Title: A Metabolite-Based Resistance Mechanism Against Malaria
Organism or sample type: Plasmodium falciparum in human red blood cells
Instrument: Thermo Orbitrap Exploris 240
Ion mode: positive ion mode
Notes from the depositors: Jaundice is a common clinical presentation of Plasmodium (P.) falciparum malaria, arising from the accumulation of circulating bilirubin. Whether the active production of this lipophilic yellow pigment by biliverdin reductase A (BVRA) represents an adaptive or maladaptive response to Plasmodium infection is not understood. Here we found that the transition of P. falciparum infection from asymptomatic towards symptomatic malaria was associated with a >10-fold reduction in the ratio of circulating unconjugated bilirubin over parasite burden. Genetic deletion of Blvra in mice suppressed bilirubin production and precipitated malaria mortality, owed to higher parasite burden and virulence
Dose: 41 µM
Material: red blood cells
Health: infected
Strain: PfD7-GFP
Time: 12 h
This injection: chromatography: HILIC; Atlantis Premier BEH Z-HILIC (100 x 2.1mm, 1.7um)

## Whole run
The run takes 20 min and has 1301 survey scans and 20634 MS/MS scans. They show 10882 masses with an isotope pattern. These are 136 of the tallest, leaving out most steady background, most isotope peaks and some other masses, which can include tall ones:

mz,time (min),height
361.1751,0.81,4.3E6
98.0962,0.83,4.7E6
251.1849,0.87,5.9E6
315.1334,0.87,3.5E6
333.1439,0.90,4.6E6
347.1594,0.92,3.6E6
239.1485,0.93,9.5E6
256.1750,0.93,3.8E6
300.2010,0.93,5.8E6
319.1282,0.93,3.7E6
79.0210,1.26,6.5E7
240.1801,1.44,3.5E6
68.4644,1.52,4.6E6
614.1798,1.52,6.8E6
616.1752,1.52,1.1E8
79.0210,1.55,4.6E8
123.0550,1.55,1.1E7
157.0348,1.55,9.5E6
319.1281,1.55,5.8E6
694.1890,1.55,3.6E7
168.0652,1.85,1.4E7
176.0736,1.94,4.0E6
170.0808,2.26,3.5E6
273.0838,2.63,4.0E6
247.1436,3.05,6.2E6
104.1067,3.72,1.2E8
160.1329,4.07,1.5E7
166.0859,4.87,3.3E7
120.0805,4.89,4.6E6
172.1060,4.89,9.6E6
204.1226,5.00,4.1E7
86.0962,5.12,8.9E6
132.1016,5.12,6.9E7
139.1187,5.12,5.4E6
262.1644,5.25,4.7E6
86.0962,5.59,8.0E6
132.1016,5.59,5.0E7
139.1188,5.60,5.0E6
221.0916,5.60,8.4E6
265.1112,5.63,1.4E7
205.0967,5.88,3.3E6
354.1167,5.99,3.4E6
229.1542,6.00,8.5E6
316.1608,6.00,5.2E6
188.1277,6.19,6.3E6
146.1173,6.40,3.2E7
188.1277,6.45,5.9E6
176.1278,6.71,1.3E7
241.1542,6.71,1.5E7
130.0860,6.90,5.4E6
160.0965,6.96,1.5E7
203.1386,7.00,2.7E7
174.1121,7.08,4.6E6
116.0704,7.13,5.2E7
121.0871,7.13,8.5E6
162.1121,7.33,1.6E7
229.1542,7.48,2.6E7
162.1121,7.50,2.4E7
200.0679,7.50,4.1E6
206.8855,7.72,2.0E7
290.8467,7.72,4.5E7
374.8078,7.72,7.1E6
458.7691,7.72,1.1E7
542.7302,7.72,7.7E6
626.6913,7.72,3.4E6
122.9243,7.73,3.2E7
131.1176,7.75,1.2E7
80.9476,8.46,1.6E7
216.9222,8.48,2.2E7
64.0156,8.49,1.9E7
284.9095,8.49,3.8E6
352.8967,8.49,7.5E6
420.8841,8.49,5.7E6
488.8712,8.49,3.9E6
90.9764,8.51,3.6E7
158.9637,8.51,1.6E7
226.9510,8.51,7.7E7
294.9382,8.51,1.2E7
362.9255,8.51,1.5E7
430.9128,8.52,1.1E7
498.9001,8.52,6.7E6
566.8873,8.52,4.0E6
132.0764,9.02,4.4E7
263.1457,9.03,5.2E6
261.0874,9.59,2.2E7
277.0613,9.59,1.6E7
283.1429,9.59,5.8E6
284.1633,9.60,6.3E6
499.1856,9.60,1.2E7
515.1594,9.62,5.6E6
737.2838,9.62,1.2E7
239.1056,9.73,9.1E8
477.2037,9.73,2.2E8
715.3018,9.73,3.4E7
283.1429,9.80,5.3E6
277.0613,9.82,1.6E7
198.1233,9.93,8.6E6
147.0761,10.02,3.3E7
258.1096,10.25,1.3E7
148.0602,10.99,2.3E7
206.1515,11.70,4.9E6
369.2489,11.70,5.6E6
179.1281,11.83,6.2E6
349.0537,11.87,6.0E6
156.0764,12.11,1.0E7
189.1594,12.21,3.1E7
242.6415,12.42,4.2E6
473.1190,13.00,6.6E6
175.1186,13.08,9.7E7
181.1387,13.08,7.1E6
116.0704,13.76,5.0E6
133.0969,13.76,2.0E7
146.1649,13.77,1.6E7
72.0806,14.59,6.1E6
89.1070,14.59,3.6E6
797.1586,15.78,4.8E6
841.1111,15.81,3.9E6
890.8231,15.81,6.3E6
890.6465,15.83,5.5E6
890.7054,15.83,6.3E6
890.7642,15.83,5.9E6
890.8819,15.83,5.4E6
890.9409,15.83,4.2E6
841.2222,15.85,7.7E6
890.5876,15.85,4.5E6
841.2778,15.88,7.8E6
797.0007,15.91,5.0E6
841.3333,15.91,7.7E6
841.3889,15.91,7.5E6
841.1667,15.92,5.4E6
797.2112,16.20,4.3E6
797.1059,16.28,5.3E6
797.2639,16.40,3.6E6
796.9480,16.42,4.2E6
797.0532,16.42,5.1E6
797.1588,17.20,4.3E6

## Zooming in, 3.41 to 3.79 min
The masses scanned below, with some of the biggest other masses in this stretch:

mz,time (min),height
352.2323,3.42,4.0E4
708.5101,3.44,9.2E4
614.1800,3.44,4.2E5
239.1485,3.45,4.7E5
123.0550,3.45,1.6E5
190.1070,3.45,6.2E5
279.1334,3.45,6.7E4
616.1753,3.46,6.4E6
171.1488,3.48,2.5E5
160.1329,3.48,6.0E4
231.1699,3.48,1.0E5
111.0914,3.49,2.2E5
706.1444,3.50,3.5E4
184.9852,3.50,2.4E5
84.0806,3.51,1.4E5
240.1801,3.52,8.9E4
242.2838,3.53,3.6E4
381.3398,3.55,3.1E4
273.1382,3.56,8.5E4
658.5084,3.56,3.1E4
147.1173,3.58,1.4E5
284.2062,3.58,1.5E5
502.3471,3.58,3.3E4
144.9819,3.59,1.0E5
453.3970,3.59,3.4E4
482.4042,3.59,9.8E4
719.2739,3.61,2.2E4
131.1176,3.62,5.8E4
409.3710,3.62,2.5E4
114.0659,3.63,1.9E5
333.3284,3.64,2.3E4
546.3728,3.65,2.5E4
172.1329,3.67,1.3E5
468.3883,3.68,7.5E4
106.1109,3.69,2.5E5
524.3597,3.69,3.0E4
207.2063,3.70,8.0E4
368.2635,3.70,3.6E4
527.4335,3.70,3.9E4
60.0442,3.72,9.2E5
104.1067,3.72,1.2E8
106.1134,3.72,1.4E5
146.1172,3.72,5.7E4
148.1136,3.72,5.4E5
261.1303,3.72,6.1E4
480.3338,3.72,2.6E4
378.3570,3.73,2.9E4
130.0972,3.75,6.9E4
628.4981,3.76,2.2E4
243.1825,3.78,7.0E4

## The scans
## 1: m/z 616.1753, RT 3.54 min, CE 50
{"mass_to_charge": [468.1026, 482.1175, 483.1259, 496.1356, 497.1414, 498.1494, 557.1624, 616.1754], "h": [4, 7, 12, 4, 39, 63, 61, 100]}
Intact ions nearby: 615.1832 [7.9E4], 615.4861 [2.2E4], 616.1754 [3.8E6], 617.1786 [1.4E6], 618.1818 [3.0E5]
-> Tentative formulas, best first: C24H36NNaO14P+, score 0.11.

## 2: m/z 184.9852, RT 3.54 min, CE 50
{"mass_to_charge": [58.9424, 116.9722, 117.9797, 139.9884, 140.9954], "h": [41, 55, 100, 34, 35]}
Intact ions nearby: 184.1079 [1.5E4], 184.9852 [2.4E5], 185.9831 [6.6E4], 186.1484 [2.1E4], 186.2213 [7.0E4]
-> Reads as inorganic or metal-containing ion. Confidence 0.80.

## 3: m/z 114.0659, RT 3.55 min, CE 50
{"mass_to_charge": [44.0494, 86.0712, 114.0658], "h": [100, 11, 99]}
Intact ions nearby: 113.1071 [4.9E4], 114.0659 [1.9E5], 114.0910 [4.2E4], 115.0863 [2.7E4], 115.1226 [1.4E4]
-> Likely Creatinine, CN1CC(=O)NC1=N (C4H7N3O, [M+H]+). Confidence 0.85.
Candidates for C4H7N3O [M+H]+, with the chance of each: Creatinine, CN1CC(=O)NC1=N (85%); something else (15%)
Peaks: m/z 44.0494 C2H6N+; m/z 86.0712 C3H8N3+; m/z 114.0658 precursor

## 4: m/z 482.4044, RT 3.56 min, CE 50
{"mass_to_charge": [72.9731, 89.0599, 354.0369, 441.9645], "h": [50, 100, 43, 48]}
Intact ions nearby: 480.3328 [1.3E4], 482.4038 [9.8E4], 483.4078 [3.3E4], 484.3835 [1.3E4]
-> The ion is C25H56NO7+. This scan alone may not settle the call. Much of the strong signal is not assigned to this ion.

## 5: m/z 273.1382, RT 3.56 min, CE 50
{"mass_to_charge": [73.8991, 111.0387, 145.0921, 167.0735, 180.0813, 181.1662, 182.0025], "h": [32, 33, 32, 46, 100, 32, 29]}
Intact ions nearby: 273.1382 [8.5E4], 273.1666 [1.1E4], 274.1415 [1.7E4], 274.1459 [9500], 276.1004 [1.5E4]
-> The ion is C19H17N2+. This scan alone may not settle the call. Much of the strong signal is not assigned to this ion.

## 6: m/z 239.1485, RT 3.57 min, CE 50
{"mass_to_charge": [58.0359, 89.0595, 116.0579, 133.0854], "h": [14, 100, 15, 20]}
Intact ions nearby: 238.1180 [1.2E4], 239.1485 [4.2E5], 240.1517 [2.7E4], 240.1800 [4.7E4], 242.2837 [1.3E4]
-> [M+H]+ of C10H22O6; best candidate, uncertain: pentaethylene glycol, OCCOCCOCCOCCOCCO. Confidence 0.59.
Candidates for C10H22O6 [M+H]+, with the chance of each: pentaethylene glycol, OCCOCCOCCOCCOCCO (59%); something else (41%)
Peaks: m/z 89.0595 C4H9O2+; m/z 133.0854 C6H13O3+

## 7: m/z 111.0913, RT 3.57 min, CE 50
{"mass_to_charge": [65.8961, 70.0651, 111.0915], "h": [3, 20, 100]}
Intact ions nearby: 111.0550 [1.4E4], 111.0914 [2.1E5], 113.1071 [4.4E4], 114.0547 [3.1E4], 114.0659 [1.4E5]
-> The ion is C6H11N2+. This scan alone may not settle the call. Confidence 0.97.
Peaks: m/z 70.0651 C4H8N+; m/z 111.0915 precursor

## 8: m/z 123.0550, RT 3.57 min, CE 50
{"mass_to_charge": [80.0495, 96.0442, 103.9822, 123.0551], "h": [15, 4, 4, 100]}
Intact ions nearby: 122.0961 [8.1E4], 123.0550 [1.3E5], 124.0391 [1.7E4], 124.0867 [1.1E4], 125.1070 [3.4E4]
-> [M+H]+ of C6H6N2O; best candidate, uncertain: Nicotinamide, NC(=O)c1cccnc1. Confidence 0.60.
Candidates for C6H6N2O [M+H]+, with the chance of each: Nicotinamide, NC(=O)c1cccnc1 (60%); Isonicotinamide, NC(=O)c1ccncc1 (16%); something else (24%)
Peaks: m/z 80.0495 C5H6N+; m/z 96.0442 C5H6NO+; m/z 123.0551 precursor

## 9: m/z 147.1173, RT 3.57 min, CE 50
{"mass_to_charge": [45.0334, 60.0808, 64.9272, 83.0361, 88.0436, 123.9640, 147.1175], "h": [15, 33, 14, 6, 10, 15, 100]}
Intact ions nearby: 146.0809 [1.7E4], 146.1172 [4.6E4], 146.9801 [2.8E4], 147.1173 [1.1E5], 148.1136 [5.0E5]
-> Precursor loses C3H9N to 88.0436.

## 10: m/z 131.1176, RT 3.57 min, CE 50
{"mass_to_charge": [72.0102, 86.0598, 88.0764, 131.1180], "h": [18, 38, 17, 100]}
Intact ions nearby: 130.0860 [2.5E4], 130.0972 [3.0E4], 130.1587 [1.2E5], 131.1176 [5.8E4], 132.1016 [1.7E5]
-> Likely formula C6H14N2O ([M+H]+, ion C6H15N2O+). Confidence 0.89.
Peaks: m/z 86.0598 C4H8NO+; m/z 88.0764 C4H10NO+; m/z 131.1180 precursor

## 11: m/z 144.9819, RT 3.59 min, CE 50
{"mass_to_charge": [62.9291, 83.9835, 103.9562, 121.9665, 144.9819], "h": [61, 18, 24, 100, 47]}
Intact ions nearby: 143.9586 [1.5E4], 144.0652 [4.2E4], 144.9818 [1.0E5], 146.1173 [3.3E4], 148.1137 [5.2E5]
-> Reads as inorganic or metal-containing ion. Confidence 0.65.

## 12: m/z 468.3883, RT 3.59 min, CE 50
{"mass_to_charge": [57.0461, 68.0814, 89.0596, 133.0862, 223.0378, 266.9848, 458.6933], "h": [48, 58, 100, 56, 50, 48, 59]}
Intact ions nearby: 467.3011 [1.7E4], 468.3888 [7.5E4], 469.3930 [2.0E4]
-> Tentative composition C24H54NO7+. Much of the strong signal is not assigned to this ion.

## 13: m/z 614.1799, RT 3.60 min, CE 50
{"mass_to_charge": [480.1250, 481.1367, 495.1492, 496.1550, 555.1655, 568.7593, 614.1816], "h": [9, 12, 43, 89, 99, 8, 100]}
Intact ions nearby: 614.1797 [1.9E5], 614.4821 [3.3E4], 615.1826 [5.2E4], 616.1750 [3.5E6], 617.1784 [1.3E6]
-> Unknown.

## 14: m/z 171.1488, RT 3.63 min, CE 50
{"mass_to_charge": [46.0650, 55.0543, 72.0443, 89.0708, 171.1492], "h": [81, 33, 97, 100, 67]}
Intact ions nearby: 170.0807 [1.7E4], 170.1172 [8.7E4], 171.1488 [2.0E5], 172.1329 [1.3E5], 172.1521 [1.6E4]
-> C9H18N2O, seen as [M+H]+; assigned to 3-Cyclohexyl-1,1-dimethylurea, CN(C)C(=O)NC1CCCCC1. Confidence 0.92. Likely class: Organic carbonic acids and derivatives.
Candidates for C9H18N2O [M+H]+, with the chance of each: 3-Cyclohexyl-1,1-dimethylurea, CN(C)C(=O)NC1CCCCC1 (92%); something else (8%)
Peaks: m/z 46.0650 C2H8N+; m/z 55.0543 C4H7+; m/z 72.0443 C3H6NO+; m/z 89.0708 C3H9N2O+; m/z 171.1492 precursor

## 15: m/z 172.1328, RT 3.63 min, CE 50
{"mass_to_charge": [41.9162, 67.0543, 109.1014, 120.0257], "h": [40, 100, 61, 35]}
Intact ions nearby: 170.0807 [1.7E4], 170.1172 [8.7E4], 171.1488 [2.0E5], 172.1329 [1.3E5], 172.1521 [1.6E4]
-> The ion is C9H18NO2+. Confidence 0.99.
Peaks: m/z 67.0543 C5H7+; m/z 109.1014 C8H13+

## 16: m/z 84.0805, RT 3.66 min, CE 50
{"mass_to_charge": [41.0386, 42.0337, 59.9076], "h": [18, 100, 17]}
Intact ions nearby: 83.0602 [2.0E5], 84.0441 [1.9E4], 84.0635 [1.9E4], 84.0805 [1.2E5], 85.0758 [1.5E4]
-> The ion is C5H10N+. May be an in-source fragment. Confidence 0.96.
Peaks: m/z 41.0386 C3H5+; m/z 42.0337 C2H4N+

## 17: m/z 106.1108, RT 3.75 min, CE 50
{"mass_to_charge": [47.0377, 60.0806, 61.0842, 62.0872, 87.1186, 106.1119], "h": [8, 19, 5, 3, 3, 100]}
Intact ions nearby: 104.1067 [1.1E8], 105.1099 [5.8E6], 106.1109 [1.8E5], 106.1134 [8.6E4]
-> Precursor loses C3H9N to 47.0377. Small ions: 60.0806 C3H10N+.

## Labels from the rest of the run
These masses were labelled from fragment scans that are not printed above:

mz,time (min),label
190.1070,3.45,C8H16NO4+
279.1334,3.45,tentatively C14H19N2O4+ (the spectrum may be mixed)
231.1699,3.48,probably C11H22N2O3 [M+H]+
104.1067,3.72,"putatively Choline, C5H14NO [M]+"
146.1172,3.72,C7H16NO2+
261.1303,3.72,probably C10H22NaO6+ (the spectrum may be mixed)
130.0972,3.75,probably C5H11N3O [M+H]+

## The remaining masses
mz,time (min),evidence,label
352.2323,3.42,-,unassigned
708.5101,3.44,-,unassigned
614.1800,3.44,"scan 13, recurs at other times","unassigned (perhaps background, or a peak's tail)"
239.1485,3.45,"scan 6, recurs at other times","tentatively pentaethylene glycol, C10H22O6 [M+H]+, usually a lab contaminant (perhaps background, or a peak's tail)"
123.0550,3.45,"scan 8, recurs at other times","tentatively Nicotinamide, C6H6N2O [M+H]+ (perhaps background, or a peak's tail)"
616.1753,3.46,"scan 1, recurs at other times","unassigned (perhaps background, or a peak's tail)"
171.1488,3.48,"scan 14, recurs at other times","3-Cyclohexyl-1,1-dimethylurea, C9H18N2O [M+H]+ (perhaps background, or a peak's tail)"
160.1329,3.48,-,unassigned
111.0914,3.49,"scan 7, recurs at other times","probably C6H11N2+ (perhaps background, or a peak's tail)"
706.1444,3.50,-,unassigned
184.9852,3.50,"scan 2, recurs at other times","probably an inorganic or metal-containing ion (perhaps background, or a peak's tail)"
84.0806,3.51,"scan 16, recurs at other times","C5H10N+ (perhaps background, or a peak's tail)"
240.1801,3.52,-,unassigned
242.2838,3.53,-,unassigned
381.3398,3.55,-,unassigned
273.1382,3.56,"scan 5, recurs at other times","probably C19H17N2+ (the spectrum may be mixed) (perhaps background, or a peak's tail)"
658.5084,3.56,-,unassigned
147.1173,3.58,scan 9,unassigned
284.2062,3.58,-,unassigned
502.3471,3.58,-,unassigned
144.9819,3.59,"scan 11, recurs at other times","probably an inorganic or metal-containing ion (perhaps background, or a peak's tail)"
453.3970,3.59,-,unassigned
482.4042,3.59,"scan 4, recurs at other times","probably C25H56NO7+ (the spectrum may be mixed) (perhaps background, or a peak's tail)"
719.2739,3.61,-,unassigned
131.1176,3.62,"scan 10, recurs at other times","probably C6H14N2O [M+H]+ (perhaps background, or a peak's tail)"
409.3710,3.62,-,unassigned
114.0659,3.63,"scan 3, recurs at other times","likely Creatinine, C4H7N3O [M+H]+ (perhaps background, or a peak's tail)"
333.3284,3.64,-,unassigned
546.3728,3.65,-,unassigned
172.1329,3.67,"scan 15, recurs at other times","C9H18NO2+ (perhaps background, or a peak's tail)"
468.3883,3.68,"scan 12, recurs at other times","tentatively C24H54NO7+ (the spectrum may be mixed) (perhaps background, or a peak's tail)"
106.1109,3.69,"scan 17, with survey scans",probably an isotope peak of 104.1067
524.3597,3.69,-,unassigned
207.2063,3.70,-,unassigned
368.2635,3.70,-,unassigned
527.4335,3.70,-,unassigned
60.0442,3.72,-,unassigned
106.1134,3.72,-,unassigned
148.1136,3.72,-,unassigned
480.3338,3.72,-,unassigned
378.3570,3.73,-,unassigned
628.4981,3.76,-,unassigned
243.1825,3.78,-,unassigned